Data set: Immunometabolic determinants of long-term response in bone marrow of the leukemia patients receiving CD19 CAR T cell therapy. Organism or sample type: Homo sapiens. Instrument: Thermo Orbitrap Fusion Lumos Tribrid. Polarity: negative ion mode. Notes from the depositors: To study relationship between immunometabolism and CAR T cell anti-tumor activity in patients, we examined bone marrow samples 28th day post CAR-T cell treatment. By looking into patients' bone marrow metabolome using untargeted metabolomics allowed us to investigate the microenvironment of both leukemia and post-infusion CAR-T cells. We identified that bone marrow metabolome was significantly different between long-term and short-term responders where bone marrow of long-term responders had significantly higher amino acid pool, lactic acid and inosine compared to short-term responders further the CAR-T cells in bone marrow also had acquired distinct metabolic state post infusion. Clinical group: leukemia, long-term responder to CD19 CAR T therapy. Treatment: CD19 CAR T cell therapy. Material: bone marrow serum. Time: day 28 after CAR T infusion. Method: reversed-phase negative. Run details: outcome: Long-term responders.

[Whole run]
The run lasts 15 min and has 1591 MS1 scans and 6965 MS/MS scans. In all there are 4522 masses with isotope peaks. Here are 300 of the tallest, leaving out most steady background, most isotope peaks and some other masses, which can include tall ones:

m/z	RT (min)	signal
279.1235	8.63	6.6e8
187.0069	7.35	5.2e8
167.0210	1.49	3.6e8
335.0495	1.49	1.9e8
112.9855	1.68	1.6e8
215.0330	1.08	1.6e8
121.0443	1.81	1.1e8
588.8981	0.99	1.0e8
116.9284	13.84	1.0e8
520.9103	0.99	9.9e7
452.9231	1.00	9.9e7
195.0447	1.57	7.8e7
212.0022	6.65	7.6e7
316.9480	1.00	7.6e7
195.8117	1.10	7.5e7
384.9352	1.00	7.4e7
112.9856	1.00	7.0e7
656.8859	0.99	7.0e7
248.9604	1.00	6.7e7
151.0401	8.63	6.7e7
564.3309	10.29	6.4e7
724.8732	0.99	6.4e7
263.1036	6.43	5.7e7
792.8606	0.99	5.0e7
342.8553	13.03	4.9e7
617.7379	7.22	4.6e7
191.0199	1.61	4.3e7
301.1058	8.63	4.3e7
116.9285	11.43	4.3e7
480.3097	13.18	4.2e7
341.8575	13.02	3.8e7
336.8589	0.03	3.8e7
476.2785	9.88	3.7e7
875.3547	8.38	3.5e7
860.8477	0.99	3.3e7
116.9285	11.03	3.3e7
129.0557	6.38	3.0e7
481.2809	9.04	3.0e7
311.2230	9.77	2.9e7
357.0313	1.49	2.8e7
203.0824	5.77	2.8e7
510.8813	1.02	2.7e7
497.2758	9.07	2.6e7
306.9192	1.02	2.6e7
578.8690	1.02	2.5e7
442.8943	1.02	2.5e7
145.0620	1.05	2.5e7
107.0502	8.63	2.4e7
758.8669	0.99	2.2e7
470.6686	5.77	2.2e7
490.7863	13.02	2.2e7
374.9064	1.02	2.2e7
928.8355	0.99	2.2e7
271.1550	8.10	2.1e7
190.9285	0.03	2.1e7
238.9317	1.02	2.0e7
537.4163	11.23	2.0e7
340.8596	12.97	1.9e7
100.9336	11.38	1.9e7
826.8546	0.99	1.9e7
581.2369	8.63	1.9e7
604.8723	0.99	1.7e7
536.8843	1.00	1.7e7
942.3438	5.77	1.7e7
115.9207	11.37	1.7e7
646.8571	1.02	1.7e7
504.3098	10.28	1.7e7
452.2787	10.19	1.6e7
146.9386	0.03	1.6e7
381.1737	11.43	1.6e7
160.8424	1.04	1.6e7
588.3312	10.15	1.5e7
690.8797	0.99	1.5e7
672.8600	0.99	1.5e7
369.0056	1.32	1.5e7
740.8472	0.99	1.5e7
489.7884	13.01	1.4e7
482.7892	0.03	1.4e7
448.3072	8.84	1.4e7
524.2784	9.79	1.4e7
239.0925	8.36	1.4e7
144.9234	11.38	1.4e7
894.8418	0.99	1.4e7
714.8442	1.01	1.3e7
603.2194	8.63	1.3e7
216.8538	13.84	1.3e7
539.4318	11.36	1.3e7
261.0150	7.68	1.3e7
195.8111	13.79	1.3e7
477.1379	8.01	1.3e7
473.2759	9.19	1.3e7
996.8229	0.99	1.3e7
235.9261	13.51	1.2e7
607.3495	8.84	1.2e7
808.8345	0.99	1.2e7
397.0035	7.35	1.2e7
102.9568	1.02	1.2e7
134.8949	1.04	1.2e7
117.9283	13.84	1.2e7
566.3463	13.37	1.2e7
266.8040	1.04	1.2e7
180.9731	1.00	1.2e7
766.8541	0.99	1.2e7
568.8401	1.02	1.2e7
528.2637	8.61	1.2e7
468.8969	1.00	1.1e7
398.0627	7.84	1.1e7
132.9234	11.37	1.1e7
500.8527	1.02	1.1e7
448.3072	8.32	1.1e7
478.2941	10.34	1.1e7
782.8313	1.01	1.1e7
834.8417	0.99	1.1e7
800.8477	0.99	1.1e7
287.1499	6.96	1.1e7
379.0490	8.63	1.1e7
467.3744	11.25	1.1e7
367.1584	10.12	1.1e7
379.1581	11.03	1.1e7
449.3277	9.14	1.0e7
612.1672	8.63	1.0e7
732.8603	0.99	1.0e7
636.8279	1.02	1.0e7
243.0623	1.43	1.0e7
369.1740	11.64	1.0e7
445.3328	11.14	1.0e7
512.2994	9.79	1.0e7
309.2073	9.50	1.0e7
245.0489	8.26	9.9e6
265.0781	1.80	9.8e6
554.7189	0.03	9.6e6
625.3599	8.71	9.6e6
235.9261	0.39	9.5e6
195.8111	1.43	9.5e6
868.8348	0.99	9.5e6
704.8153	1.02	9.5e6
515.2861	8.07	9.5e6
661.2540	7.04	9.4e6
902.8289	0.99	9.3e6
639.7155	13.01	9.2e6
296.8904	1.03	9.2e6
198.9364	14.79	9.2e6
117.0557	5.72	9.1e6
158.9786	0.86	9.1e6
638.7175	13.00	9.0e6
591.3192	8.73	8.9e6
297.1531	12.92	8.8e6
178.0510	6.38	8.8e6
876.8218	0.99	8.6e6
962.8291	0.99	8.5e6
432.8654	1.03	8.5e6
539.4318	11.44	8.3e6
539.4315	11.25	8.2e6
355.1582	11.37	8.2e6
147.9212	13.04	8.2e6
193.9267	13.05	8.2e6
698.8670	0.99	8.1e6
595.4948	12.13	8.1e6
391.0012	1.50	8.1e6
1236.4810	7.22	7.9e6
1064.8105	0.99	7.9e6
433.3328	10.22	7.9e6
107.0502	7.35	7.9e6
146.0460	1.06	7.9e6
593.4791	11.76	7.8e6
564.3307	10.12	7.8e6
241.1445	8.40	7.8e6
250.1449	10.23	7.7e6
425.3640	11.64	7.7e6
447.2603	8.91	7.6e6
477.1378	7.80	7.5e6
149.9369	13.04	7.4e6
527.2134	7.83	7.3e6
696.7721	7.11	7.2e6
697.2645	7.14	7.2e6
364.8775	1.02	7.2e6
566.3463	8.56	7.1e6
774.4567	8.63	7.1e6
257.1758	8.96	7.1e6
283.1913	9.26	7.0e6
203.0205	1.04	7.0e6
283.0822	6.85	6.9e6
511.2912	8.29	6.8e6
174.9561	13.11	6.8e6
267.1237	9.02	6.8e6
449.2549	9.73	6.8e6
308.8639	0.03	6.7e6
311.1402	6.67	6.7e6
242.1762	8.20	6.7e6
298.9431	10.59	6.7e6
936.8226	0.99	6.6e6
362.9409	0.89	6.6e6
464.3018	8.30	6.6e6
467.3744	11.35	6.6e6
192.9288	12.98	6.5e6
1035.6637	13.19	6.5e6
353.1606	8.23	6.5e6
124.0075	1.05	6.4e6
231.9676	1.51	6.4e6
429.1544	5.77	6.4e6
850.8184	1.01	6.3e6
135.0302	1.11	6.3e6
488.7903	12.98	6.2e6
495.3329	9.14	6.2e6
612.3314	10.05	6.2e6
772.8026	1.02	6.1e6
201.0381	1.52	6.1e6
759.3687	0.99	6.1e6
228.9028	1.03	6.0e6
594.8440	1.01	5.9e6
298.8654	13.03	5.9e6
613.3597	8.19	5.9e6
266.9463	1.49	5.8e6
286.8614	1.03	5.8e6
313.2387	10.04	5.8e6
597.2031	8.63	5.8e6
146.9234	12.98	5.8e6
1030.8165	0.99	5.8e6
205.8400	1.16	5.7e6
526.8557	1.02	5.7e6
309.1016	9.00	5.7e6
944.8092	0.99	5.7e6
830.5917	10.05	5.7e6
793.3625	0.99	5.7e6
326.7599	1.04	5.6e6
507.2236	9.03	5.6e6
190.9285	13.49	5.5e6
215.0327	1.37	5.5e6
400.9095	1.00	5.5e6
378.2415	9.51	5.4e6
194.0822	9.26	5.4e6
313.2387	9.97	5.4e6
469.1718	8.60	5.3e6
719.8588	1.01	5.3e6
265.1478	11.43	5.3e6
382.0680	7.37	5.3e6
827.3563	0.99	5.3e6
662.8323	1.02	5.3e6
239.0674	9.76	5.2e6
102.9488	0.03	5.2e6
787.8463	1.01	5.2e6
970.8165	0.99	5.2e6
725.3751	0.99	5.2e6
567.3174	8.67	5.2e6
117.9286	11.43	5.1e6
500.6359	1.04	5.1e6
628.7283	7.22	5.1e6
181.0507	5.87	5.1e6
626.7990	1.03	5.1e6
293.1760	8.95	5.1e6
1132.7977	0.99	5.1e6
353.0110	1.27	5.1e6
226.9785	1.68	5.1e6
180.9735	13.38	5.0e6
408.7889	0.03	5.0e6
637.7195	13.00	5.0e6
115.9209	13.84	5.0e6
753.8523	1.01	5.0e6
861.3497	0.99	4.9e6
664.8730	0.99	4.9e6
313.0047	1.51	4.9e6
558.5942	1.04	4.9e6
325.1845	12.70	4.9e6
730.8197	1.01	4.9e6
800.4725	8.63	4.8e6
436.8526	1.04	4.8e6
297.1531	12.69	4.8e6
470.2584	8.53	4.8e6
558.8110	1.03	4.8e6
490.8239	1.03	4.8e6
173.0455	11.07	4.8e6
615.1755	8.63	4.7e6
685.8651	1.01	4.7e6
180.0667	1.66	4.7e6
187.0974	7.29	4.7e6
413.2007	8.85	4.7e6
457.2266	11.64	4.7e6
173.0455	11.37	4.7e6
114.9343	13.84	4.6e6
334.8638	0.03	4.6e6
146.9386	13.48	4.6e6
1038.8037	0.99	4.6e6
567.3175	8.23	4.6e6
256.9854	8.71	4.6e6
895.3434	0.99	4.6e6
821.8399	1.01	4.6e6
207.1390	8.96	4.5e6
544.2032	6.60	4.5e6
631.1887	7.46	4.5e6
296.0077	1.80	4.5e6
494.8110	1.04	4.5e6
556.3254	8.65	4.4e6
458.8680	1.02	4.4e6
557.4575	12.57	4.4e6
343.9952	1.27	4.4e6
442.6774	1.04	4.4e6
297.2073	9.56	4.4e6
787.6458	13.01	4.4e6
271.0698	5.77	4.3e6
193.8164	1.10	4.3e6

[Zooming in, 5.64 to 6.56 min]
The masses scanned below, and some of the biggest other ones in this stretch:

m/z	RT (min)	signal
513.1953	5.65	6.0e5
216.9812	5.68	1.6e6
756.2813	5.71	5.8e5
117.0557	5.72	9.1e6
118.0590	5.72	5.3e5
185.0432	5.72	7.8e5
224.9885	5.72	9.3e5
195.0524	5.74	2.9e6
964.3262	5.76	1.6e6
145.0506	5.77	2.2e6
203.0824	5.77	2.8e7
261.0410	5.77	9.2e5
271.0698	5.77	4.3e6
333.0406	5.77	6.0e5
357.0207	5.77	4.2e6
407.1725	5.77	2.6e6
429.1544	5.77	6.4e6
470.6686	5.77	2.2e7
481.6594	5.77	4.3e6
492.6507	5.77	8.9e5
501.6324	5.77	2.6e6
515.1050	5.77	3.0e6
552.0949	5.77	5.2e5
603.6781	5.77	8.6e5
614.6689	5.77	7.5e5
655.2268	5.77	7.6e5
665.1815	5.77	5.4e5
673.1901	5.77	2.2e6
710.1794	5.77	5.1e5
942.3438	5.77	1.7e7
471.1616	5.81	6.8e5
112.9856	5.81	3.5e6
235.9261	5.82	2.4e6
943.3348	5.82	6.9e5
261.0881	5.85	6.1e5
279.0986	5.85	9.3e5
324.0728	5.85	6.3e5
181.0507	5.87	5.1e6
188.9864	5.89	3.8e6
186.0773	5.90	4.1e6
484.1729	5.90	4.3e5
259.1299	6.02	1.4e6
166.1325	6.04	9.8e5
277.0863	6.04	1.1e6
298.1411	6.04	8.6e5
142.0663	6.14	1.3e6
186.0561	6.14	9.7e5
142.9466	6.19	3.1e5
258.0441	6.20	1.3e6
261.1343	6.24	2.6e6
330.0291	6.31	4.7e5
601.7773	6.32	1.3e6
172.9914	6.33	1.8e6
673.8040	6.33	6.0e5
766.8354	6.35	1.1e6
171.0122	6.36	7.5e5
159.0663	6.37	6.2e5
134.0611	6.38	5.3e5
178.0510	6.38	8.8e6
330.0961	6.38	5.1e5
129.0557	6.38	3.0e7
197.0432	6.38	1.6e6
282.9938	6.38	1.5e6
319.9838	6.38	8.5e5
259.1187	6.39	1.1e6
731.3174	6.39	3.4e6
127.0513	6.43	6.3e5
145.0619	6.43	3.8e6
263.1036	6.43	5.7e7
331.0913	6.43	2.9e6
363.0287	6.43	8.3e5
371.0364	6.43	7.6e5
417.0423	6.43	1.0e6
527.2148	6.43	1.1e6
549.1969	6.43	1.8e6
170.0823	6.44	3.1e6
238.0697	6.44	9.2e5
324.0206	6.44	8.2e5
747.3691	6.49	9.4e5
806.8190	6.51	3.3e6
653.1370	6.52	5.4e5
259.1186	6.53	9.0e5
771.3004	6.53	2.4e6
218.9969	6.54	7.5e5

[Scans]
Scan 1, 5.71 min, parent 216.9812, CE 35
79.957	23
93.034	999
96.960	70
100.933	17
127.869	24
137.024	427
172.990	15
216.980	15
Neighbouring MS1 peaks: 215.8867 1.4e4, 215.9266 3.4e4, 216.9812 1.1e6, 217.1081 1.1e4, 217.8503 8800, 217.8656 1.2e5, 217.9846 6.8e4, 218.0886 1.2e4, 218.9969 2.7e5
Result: Ion formula probably C7H5O6S-. Confidence 0.80. Likely class: Organic sulfuric acids and derivatives.
Fragment ions: 93.034 C6H5O- | 96.960 HO4S- | 137.024 C7H5O3- | 216.980 C7H5O6S- precursor
Chance of each structure for C7H6O6S [M-H]-: 11% 4-Hydroxybenzoic acid sulfate, O=C(O)c1ccc(OS(=O)(=O)O)cc1 | 10% 3-Hydroxybenzoic acid sulfate, O=C(O)c1cccc(OS(=O)(=O)O)c1 | 79% none of these

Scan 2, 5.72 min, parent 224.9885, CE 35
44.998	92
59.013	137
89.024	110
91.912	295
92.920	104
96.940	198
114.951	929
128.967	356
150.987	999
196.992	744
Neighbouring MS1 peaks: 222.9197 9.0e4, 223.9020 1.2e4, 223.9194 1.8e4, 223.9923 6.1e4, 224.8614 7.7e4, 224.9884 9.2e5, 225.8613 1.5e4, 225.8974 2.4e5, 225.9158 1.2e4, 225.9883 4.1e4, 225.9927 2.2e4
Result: Mass differences fit CO to 196.992, C2H2O3 to 150.987.

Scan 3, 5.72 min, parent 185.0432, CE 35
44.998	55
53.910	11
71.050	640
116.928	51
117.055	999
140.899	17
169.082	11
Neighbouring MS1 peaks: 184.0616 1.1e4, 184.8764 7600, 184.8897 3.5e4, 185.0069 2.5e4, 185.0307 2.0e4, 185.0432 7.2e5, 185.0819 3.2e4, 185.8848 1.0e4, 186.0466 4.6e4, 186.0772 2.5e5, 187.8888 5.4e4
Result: Likely formula C5H10O3 ([M-H+HCOONa]-, ion C6H10NaO5-). Another ion of the same compound would help confirm this. Confidence 0.79.
Fragment ions: 44.998 CHO2- | 71.050 C4H7O- | 117.055 C5H9O3-

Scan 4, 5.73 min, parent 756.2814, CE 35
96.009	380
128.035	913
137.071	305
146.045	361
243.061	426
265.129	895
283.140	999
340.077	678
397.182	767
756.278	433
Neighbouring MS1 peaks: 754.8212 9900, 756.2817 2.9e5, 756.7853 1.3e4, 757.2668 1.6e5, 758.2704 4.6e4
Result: Ion C35H40F2N7O10-; neutral C35H41F2N7O10, RDBE 18; structure open.
Fragment ions: 96.009 C4H2NO2- | 128.035 C5H6NO3- | 137.071 C7H9N2O- | 146.045 C5H8NO4- | 265.129 C12H17N4O3- | 283.140 C12H19N4O4- | 756.278 C35H40F2N7O10- precursor

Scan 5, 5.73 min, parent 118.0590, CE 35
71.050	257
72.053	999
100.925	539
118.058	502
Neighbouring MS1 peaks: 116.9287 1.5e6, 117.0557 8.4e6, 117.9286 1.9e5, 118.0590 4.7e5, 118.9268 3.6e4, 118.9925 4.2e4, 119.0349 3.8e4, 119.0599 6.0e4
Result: Ion formula C5H9O3-; adduct and structure open. The selected precursor is its M+1 isotope peak.

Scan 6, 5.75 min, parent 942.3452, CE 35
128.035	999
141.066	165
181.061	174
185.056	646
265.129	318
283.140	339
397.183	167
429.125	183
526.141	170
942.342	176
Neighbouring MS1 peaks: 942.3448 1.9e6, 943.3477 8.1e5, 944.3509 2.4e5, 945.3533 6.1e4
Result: Unknown.

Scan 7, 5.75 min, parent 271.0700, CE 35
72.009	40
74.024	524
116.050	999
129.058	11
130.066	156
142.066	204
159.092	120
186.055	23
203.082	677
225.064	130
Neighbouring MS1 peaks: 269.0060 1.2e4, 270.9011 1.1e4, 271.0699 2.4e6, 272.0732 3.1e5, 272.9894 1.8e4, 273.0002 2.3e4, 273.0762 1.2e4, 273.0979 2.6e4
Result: Ion formula C12H12N2NaO4-; adduct and structure open. Confidence 0.98. Likely class: Indoles and derivatives. Another ion of the same compound would help confirm this.
Fragment ions: 72.009 C2H2NO2- | 74.024 C2H4NO2- | 116.050 C8H6N- | 130.066 C9H8N- | 142.066 C10H8N- | 159.092 C10H11N2- | 203.082 C11H11N2O2- | 225.064 C11H10N2NaO2-

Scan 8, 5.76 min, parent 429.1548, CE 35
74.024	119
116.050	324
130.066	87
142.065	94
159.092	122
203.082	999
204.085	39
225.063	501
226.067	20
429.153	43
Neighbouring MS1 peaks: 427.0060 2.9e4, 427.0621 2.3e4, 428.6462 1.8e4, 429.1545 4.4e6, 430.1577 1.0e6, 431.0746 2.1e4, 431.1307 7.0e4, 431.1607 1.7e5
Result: Ion formula C22H22N4NaO4-; adduct and structure open. Another ion of the same compound would help confirm this. Confidence 0.97.
Fragment ions: 74.024 C2H4NO2- | 116.050 C8H6N- | 130.066 C9H8N- | 142.065 C10H8N- | 159.092 C10H11N2- | 203.082 C11H11N2O2- | 225.063 C11H10N2NaO2- | 429.153 C22H22N4NaO4- precursor

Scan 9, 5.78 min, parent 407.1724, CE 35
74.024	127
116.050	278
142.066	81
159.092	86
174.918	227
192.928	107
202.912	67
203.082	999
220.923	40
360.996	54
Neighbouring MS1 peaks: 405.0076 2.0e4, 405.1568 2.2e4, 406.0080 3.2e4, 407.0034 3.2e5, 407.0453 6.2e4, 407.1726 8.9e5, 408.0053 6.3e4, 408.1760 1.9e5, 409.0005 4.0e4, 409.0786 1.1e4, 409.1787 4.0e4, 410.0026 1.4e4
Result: Ion formula C22H23N4O4-; adduct and structure open. Confidence 0.99.
Fragment ions: 74.024 C2H4NO2- | 116.050 C8H6N- | 142.066 C10H8N- | 159.092 C10H11N2- | 203.082 C11H11N2O2-

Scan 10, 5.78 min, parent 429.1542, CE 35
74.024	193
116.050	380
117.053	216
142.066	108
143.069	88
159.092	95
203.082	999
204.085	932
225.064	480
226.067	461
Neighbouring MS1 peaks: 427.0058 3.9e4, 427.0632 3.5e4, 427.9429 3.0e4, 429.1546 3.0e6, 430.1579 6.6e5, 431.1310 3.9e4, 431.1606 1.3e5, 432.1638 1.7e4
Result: Ion formula C22H22N4NaO4-; adduct and structure open. Another ion of the same compound would help confirm this. Confidence 0.97.
Fragment ions: 74.024 C2H4NO2- | 116.050 C8H6N- | 142.066 C10H8N- | 159.092 C10H11N2- | 203.082 C11H11N2O2- | 225.064 C11H10N2NaO2-

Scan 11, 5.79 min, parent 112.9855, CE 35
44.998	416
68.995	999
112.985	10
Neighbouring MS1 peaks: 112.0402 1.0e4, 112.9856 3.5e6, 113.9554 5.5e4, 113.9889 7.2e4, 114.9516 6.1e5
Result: [M-H]- of C2HF3O2, probably Trifluoroacetic acid, O=C(O)C(F)(F)F. Confidence 0.81. Likely class: Carboxylic acids and derivatives.
Fragment ions: 68.995 CF3- | 112.985 C2F3O2- precursor
Chance of each structure for C2HF3O2 [M-H]-: 81% Trifluoroacetic acid, O=C(O)C(F)(F)F | 19% none of these

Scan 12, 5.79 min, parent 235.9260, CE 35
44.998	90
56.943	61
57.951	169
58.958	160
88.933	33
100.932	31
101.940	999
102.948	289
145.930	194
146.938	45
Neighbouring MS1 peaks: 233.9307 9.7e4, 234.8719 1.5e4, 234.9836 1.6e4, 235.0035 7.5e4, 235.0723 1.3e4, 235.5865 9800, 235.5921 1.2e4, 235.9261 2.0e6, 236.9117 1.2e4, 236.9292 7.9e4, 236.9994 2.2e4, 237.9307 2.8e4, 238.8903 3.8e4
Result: Likely inorganic or metal-containing ion. Confidence 0.80.

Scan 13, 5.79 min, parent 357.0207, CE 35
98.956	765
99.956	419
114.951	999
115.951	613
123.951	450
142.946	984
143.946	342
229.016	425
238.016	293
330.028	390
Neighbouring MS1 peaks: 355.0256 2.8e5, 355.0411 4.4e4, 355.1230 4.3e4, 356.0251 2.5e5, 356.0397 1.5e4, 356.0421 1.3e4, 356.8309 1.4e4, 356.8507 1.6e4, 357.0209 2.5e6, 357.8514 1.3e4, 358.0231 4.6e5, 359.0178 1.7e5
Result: Likely inorganic or metal-containing ion. Confidence 0.80.

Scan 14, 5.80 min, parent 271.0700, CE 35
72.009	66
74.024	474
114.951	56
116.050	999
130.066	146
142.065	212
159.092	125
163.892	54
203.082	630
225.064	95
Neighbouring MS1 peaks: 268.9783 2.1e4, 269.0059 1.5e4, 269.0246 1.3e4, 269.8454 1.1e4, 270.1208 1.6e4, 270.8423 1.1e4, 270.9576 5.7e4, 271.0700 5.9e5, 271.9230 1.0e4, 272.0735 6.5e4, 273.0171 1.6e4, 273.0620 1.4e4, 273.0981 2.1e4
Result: Ion formula C12H12N2NaO4-; adduct and structure open. Confidence 0.98. Likely class: Indoles and derivatives. Another ion of the same compound would help confirm this.
Fragment ions: 72.009 C2H2NO2- | 74.024 C2H4NO2- | 116.050 C8H6N- | 130.066 C9H8N- | 142.065 C10H8N- | 159.092 C10H11N2- | 203.082 C11H11N2O2- | 225.064 C11H10N2NaO2-

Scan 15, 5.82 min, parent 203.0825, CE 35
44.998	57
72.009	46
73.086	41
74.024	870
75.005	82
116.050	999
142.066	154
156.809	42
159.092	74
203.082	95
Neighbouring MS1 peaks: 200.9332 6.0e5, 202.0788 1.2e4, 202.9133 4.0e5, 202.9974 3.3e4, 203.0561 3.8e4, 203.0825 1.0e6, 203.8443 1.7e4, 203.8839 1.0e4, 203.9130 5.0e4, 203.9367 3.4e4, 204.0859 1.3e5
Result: Ion formula C11H11N2O2-; adduct and structure open. Confidence 1.00.
Fragment ions: 44.998 CHO2- | 72.009 C2H2NO2- | 74.024 C2H4NO2- | 116.050 C8H6N- | 142.066 C10H8N- | 159.092 C10H11N2- | 203.082 C11H11N2O2- precursor

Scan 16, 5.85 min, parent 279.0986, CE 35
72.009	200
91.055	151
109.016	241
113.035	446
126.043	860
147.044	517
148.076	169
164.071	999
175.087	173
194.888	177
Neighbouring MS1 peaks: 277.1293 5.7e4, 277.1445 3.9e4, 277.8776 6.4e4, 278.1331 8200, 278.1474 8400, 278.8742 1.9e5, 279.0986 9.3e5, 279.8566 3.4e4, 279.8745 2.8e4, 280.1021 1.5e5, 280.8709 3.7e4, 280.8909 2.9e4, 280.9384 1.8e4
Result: Asp-Phe, C13H16N2O5, [M-H]-, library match (level 2). SMILES NC(CC(=O)O)C(O)=NC(Cc1ccccc1)C(=O)O. Belongs to Organic acids and derivatives > Carboxylic acids and derivatives.
Fragment ions: 72.009 C2H2NO2- | 91.055 C7H7- | 109.016 C5H3NO2-• | 113.035 C4H5N2O2- | 126.043 C5H6N2O2-• | 147.044 C9H7O2- | 148.076 C9H10NO- | 164.071 C9H10NO2- | 175.087 C10H11N2O-

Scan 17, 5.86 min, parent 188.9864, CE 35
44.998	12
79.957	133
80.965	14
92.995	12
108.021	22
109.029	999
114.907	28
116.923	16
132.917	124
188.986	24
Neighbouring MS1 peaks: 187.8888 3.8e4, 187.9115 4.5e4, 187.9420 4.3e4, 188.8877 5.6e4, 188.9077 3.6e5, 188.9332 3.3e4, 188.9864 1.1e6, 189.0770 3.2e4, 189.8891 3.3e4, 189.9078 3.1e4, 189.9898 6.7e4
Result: Likely formula C6H6O5S ([M-H]-, ion C6H5O5S-). Confidence 0.98.
Fragment ions: 109.029 C6H5O2- | 188.986 C6H5O5S- precursor
Chance of each structure for C6H6O5S [M-H]-: 23% Pyrocatechol sulfate, O=S(=O)(O)Oc1ccccc1O | 5% Quinol sulfate, O=S(=O)(O)Oc1ccc(O)cc1 | 72% none of these

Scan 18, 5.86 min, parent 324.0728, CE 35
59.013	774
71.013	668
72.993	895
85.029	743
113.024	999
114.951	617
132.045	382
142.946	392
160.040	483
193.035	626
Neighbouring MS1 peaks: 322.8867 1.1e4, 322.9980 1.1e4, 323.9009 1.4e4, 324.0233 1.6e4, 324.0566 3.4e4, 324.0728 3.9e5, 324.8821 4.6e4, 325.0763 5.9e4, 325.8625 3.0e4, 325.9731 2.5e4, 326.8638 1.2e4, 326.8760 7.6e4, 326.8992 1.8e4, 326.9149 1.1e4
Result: Likely formula C14H15NO8 ([M-H]-, ion C14H14NO8-). Confidence 0.95.
Fragment ions: 59.013 C2H3O2- | 71.013 C3H3O2- | 72.993 C2HO3- | 85.029 C4H5O2- | 113.024 C5H5O3- | 132.045 C8H6NO- | 160.040 C9H6NO2- | 193.035 C6H9O7-

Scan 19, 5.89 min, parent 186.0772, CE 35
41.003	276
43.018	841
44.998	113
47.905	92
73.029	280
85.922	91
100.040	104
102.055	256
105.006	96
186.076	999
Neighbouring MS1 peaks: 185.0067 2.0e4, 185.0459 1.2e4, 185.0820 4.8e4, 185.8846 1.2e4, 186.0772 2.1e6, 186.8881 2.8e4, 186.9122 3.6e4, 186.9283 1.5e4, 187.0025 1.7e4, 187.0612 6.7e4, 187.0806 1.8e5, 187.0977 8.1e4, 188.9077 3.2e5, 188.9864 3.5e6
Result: Likely formula C8H13NO4 ([M-H]-, ion C8H12NO4-). Confidence 0.85.
Fragment ions: 41.003 C2HO- | 43.018 C2H3O- | 44.998 CHO2- | 73.029 C3H5O2- | 100.040 C4H6NO2- | 102.055 C4H8NO2- | 186.076 C8H12NO4- precursor

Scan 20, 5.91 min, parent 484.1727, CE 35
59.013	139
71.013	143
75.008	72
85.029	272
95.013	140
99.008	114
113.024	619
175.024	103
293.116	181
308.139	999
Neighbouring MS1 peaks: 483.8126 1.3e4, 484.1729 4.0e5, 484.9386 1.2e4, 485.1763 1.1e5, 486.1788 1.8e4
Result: Ion formula probably C24H26N3O8-. Confidence 0.67.
Fragment ions: 59.013 C2H3O2- | 71.013 C3H3O2- | 75.008 C2H3O3- | 85.029 C4H5O2- | 95.013 C5H3O2- | 99.008 C4H3O3- | 113.024 C5H5O3- | 175.024 C6H7O6- | 293.116 C19H17O3- | 308.139 C18H18N3O2-
Chance of each structure for C24H27N3O8 [M-H]-: 35% Cc1nccn1CC1CCc2c(c3cccc(OC4OC(C(=O)O)C(O)C(O)C4O)c3n2C)C1=O | 65% none of these

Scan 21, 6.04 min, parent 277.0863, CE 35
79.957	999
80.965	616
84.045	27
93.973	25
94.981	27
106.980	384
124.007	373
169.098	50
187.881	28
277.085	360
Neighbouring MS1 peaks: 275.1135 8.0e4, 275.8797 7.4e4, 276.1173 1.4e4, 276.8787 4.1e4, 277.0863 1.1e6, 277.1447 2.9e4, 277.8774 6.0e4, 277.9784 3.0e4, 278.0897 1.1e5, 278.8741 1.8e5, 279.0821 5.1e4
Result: Likely formula C10H18N2O5S ([M-H]-, ion C10H17N2O5S-). Confidence 0.98.
Fragment ions: 80.965 HO3S- | 106.980 C2H3O3S- | 124.007 C2H6NO3S- | 169.098 C8H13N2O2- | 277.085 C10H17N2O5S- precursor
Chance of each structure for C10H18N2O5S [M-H]-: 7% O=C(CCCNC(=O)C1CC1)NCCS(=O)(=O)O (in silico) | 5% C=C(C)C(=O)NCCCC(=O)NCCS(=O)(=O)O (in silico) | 88% none of these

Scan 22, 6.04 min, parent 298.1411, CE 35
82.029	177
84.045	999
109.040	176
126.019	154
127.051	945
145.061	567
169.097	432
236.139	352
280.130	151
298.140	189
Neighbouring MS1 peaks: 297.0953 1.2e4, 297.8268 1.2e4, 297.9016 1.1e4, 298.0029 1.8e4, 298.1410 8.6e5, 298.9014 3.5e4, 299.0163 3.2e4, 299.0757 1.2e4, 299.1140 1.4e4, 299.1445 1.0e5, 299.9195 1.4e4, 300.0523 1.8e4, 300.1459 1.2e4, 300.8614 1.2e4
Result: Likely formula C13H21N3O5 ([M-H]-, ion C13H20N3O5-). Confidence 0.99. Likely class: Carboxylic acids and derivatives.
Fragment ions: 82.029 C4H4NO- | 84.045 C4H6NO- | 109.040 C5H5N2O- | 126.019 C5H4NO3- | 127.051 C5H7N2O2- | 145.061 C5H9N2O3- | 169.097 C8H13N2O2- | 236.139 C12H18N3O2- | 280.130 C13H18N3O4- | 298.140 C13H20N3O5- precursor

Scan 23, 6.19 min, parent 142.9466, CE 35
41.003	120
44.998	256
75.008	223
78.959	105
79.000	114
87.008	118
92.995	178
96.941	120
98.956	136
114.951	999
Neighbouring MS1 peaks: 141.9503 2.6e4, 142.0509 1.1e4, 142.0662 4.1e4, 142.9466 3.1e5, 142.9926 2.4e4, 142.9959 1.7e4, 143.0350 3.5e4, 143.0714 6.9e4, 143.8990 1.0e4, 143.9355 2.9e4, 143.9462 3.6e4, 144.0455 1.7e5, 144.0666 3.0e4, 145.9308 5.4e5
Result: Likely inorganic or metal-containing ion. Confidence 0.80.

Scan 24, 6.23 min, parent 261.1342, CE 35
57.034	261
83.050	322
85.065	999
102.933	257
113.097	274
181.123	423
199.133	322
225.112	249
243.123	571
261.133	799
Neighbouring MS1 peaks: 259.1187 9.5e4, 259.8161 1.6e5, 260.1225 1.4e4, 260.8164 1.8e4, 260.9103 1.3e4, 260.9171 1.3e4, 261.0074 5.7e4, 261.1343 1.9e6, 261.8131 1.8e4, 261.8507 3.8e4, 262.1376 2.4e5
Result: Likely formula C12H22O6 ([M-H]-, ion C12H21O6-). Confidence 0.99.
Fragment ions: 57.034 C3H5O- | 83.050 C5H7O- | 85.065 C5H9O- | 113.097 C7H13O- | 181.123 C11H17O2- | 199.133 C11H19O3- | 225.112 C12H17O4- | 243.123 C12H19O5- | 261.133 C12H21O6- precursor
Chance of each structure for C12H22O6 [M-H]-: 33% 6,7-dihydroxydodecanedioic acid, O=C(O)CCCCC(O)C(O)CCCCC(=O)O | 6% O=C(O)CCCCC(O)CCC(O)CCC(=O)O (in silico) | 61% none of these

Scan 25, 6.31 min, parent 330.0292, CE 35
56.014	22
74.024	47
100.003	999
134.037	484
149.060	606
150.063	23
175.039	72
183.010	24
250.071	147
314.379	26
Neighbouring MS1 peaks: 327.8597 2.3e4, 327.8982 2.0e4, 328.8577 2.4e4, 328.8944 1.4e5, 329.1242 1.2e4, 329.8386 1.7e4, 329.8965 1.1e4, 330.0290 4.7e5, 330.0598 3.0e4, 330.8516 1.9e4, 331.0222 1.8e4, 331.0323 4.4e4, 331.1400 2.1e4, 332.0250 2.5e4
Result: Likely formula C12H13NO8S ([M-H]-, ion C12H12NO8S-). Confidence 0.97. Likely class: Carboxylic acids and derivatives.
Fragment ions: 74.024 C2H4NO2- | 100.003 C3H2NO3- | 134.037 C8H6O2-• | 149.060 C9H9O2- | 175.039 C10H7O3- | 250.071 C12H12NO5-
Chance of each structure for C12H13NO8S [M-H]-: 11% COc1cc(C=CC(=O)NCC(=O)O)ccc1OS(=O)(=O)O (in silico) | 89% none of these

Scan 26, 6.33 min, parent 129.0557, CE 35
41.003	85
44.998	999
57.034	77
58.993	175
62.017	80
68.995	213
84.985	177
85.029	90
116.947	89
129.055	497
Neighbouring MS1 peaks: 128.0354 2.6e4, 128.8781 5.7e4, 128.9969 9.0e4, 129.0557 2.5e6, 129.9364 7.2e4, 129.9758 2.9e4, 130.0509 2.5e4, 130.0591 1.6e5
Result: Ion formula C6H9O3-; adduct and structure open. Confidence 0.99.
Fragment ions: 41.003 C2HO- | 44.998 CHO2- | 57.034 C3H5O- | 85.029 C4H5O2- | 129.055 C6H9O3- precursor

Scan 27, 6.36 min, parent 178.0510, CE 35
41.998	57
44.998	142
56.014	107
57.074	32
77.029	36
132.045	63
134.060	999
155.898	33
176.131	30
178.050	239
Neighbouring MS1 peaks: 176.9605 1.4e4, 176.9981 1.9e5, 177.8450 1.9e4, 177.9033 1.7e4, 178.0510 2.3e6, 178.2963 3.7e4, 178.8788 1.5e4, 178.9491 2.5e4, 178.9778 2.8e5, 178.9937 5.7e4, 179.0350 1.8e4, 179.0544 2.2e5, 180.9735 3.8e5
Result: Ion formula C9H8NO3-; adduct and structure open. Confidence 1.00.
Fragment ions: 41.998 CNO- | 44.998 CHO2- | 56.014 C2H2NO- | 132.045 C8H6NO- | 134.060 C8H8NO- | 178.050 C9H8NO3- precursor

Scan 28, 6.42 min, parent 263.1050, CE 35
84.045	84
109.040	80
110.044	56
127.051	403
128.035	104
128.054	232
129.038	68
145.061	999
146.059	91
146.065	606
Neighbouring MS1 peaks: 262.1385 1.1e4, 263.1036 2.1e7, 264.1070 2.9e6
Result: [M-H]- of C13H16N2O4: Phenylacetylglutamine, NC(=O)CCC(NC(=O)Cc1ccccc1)C(=O)O. Confidence 0.97. Likely class: Carboxylic acids and derivatives.
Fragment ions: 84.045 C4H6NO- | 109.040 C5H5N2O- | 127.051 C5H7N2O2- | 128.035 C5H6NO3- | 145.061 C5H9N2O3-
Chance of each structure for C13H16N2O4 [M-H]-: 97% Phenylacetylglutamine, NC(=O)CCC(NC(=O)Cc1ccccc1)C(=O)O | 3% none of these

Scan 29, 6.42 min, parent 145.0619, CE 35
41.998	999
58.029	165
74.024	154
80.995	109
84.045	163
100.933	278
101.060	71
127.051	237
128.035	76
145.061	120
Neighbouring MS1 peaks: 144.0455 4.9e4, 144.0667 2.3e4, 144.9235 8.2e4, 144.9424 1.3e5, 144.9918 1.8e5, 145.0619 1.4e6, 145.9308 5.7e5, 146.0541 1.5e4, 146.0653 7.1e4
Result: Appears at about the same time as scan 28, which has this ion among its fragments, so it may be a piece formed before the scan. Without that clue: Ion formula C5H9N2O3-; adduct and structure open. Confidence 1.00. Likely class: Carboxylic acids and derivatives.
Fragment ions: 41.998 CNO- | 58.029 C2H4NO- | 74.024 C2H4NO2- | 84.045 C4H6NO- | 127.051 C5H7N2O2- | 128.035 C5H6NO3- | 145.061 C5H9N2O3- precursor

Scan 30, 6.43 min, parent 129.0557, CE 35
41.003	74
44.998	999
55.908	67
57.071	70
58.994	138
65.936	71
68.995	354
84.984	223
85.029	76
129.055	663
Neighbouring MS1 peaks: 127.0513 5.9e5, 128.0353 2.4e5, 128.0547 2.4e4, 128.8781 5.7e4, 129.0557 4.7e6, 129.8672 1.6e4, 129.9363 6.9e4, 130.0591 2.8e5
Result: Ion formula C6H9O3-; adduct and structure open. Confidence 0.99.
Fragment ions: 41.003 C2HO- | 44.998 CHO2- | 57.071 C4H9- | 85.029 C4H5O2- | 129.055 C6H9O3- precursor

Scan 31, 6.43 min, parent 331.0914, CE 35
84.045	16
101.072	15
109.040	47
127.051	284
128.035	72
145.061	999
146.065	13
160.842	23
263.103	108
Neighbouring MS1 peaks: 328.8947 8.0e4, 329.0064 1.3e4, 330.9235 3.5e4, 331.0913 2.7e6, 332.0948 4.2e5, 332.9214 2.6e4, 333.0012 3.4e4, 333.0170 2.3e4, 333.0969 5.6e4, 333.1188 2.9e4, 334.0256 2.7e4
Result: Elutes with scan 28, and together they fit one molecule, C13H16N2O4, as [M-H]- there and [M-H+HCOONa]- here. [M-H+HCOONa]- of C13H16N2O4: Phenylacetylglutamine, NC(=O)CCC(NC(=O)Cc1ccccc1)C(=O)O. Confidence 0.92. Likely class: Carboxylic acids and derivatives. Another ion of the same compound would help confirm this.
Fragment ions: 109.040 C5H5N2O- | 127.051 C5H7N2O2- | 128.035 C5H6NO3- | 145.061 C5H9N2O3- | 263.103 C13H15N2O4-

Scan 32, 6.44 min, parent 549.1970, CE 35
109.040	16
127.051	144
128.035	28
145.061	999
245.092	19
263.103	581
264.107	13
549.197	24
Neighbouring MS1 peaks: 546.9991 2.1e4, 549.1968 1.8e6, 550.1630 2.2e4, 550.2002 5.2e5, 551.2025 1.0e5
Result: Comes out with scan 28, and together they fit one molecule, C13H16N2O4, as [M-H]- there and [2M+Na-2H]- here. So this ion is probably C26H30N4NaO8-.
Fragment ions: 127.051 C5H7N2O2- | 145.061 C5H9N2O3- | 549.197 C26H30N4NaO8- precursor

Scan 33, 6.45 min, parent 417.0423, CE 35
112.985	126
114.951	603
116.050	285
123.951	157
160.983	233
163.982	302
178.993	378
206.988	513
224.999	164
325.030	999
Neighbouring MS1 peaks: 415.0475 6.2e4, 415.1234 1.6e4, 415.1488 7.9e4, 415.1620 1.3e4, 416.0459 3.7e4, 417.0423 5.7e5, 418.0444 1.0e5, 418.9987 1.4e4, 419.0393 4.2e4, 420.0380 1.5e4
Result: Unknown.

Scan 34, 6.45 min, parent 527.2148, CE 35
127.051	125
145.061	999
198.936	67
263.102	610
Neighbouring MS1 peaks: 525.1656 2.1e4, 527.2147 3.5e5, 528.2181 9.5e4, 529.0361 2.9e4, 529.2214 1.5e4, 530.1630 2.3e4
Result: Comes out with scan 28, and the two masses fit one molecule, C13H16N2O4, as [M-H]- there and [2M-H]- here. So this ion is probably C26H31N4O8-.
Fragment ions: 127.051 C5H7N2O2- | 145.061 C5H9N2O3- | 263.102 C13H15N2O4-

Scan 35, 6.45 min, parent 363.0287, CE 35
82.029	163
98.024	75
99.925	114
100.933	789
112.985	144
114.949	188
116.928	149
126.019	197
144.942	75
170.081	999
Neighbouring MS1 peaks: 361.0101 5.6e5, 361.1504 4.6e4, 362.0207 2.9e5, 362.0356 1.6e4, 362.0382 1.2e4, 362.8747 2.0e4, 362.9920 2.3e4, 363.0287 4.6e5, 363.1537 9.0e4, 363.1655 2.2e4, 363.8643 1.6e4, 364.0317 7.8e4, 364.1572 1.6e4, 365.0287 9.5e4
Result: Not annotated.

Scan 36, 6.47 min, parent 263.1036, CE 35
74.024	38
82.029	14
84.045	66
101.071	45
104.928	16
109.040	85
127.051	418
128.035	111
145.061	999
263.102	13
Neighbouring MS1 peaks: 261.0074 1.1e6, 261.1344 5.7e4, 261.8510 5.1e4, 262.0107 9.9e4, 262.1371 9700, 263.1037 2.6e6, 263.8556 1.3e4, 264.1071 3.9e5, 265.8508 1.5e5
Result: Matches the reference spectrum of Phenylacetylglutamine. Formula C13H16N2O4, ion [M-H]-, structure N=C(O)CCC(N=C(O)Cc1ccccc1)C(=O)O. Class: Organic acids and derivatives / Carboxylic acids and derivatives.
Fragment ions: 74.024 C2H4NO2- glycinate | 84.045 C4H6NO- | 101.071 C4H9N2O- | 109.040 C5H5N2O- | 127.051 C5H7N2O2- | 128.035 C5H6NO3- | 145.061 C5H9N2O3- | 263.102 C13H15N2O4- precursor

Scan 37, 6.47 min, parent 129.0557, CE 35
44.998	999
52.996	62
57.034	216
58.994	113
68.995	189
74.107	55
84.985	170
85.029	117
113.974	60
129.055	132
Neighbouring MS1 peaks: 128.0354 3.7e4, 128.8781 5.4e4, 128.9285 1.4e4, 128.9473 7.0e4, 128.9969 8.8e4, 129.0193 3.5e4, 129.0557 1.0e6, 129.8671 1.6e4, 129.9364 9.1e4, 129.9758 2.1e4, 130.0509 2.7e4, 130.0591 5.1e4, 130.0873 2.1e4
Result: Ion formula C6H9O3-; adduct and structure open. Confidence 0.99.
Fragment ions: 44.998 CHO2- | 57.034 C3H5O- | 85.029 C4H5O2- | 129.055 C6H9O3- precursor

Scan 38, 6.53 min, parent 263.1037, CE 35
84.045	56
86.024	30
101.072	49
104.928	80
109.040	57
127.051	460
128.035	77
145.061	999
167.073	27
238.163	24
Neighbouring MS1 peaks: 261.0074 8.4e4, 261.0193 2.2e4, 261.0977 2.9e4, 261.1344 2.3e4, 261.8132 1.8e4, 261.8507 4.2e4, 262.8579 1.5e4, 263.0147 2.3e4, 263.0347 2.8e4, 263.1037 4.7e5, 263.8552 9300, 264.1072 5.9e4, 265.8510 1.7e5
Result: Level 2: Phenylacetylglutamine | C13H16N2O4 | [M-H]- | N=C(O)CCC(N=C(O)Cc1ccccc1)C(=O)O Ambiguous: Phenylacetylisoglutamine (NC(=O)C(CCC(=O)O)NC(=O)Cc1ccccc1) fits too. (Organic acids and derivatives / Carboxylic acids and derivatives).
Fragment ions: 84.045 C4H6NO- | 101.072 C4H9N2O- | 109.040 C5H5N2O- | 127.051 C5H7N2O2- | 128.035 C5H6NO3- | 145.061 C5H9N2O3-

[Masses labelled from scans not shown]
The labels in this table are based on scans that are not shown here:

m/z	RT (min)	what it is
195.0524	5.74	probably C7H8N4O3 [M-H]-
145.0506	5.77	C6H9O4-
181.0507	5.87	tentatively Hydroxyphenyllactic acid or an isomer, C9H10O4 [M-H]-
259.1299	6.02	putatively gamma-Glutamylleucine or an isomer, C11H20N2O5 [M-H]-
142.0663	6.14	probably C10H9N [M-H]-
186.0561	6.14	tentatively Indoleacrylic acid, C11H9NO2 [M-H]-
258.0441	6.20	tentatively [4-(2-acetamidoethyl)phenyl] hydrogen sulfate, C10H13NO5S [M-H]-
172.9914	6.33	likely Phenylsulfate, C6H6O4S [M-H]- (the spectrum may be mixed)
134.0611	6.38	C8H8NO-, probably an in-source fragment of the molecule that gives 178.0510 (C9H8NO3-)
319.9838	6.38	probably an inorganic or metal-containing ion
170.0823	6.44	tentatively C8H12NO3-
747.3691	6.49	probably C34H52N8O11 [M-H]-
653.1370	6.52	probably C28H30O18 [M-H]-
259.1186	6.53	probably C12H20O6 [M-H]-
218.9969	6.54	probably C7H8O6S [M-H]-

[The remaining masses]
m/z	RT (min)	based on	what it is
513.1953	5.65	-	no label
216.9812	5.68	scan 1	tentatively C7H5O6S-
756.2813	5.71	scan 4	C35H40F2N7O10-
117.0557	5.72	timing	probably [M-H]- of the molecule that gives 185.0432 (C5H10O3)
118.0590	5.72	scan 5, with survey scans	probably an isotope peak of 117.0557
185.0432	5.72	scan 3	probably C5H10O3 [M-H+HCOONa]-
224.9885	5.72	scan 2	no label
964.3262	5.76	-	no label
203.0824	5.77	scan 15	C11H11N2O2-, which with 271.0698, 407.1725 and 429.1544 fits [M-H]- of C11H12N2O2
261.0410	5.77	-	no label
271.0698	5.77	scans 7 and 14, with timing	probably [M-H+HCOONa]- of the molecule that gives 203.0824 (C11H12N2O2)
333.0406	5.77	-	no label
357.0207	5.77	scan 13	probably an inorganic or metal-containing ion
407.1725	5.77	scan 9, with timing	probably [2M-H]- of the molecule that gives 203.0824 (C11H12N2O2)
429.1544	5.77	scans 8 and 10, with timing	probably [2M+Na-2H]- of the molecule that gives 203.0824 (C11H12N2O2)
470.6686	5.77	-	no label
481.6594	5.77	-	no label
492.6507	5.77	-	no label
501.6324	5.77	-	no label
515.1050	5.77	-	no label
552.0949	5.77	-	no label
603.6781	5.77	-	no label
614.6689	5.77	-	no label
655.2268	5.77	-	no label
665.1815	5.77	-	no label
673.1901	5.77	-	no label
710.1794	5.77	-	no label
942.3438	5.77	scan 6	no label
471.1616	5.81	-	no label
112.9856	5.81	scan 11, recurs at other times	likely Trifluoroacetic acid, C2HF3O2 [M-H]-, usually a lab contaminant (perhaps background, or a peak's tail)
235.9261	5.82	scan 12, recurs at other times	probably an inorganic or metal-containing ion (perhaps background, or a peak's tail)
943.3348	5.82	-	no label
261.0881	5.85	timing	probably [M-H-H2O]- of the molecule that gives 279.0986 (putatively Asp-Phe)
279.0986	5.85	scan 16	putatively Asp-Phe, C13H16N2O5 [M-H]-
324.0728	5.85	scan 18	probably C14H15NO8 [M-H]-
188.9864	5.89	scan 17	probably C6H6O5S [M-H]-
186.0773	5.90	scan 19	probably C8H13NO4 [M-H]-
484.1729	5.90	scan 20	tentatively C24H26N3O8-
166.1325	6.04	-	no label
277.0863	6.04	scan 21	probably C10H18N2O5S [M-H]-
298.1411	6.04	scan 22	probably C13H21N3O5 [M-H]-
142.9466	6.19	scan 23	probably an inorganic or metal-containing ion
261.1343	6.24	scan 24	probably C12H22O6 [M-H]-
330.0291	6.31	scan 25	probably C12H13NO8S [M-H]-
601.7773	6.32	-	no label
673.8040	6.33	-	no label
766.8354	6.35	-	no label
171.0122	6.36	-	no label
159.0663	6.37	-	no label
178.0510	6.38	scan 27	C9H8NO3-
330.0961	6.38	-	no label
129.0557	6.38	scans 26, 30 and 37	C6H9O3-, which with 197.0432 and 259.1187 fits [M-H]- of C6H10O3
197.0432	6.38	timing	probably [M-H+HCOONa]- of the molecule that gives 129.0557 (C6H10O3)
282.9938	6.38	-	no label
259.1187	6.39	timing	probably [2M-H]- of the molecule that gives 129.0557 (C6H10O3)
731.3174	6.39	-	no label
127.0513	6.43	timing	probably an in-source fragment of the molecule that gives 263.1036 (Phenylacetylglutamine)
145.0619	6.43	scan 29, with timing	C5H9N2O3-, probably an in-source fragment of the molecule that gives 263.1036 (Phenylacetylglutamine)
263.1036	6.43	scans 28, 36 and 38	Phenylacetylglutamine, C13H16N2O4 [M-H]-
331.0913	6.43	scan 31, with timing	probably [M-H+HCOONa]- of the molecule that gives 263.1036 (Phenylacetylglutamine)
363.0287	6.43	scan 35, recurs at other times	no label (perhaps background, or a peak's tail)
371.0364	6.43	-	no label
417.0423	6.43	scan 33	no label
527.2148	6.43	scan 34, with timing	probably [2M-H]- of the molecule that gives 263.1036 (Phenylacetylglutamine)
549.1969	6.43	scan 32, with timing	probably [2M+Na-2H]- of the molecule that gives 263.1036 (Phenylacetylglutamine)
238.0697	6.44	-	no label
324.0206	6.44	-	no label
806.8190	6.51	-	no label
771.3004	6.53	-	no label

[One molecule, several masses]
- At 5.72 min, 2 masses probably come from one molecule, C5H10O3: 185.0432 [M-H+HCOONa]- and 117.0557 [M-H]-.
- At 5.77 min, 4 masses probably come from one molecule, C11H12N2O2: 203.0824 [M-H]-, 271.0698 [M-H+HCOONa]-, 407.1725 [2M-H]- and 429.1544 [2M+Na-2H]-.
- At 5.85 min, 2 masses probably come from one molecule, putatively Asp-Phe (C13H16N2O5): 279.0986 [M-H]- and 261.0881 [M-H-H2O]-.
- At 6.38 min, 3 masses probably come from one molecule, C6H10O3: 129.0557 [M-H]-, 197.0432 [M-H+HCOONa]- and 259.1187 [2M-H]-.
- At 6.43 min, 6 masses probably come from one molecule, Phenylacetylglutamine (C13H16N2O4): 263.1036 [M-H]-, 331.0913 [M-H+HCOONa]-, 527.2148 [2M-H]-, 549.1969 [2M+Na-2H]-, 127.0513 fragment and 145.0619 fragment.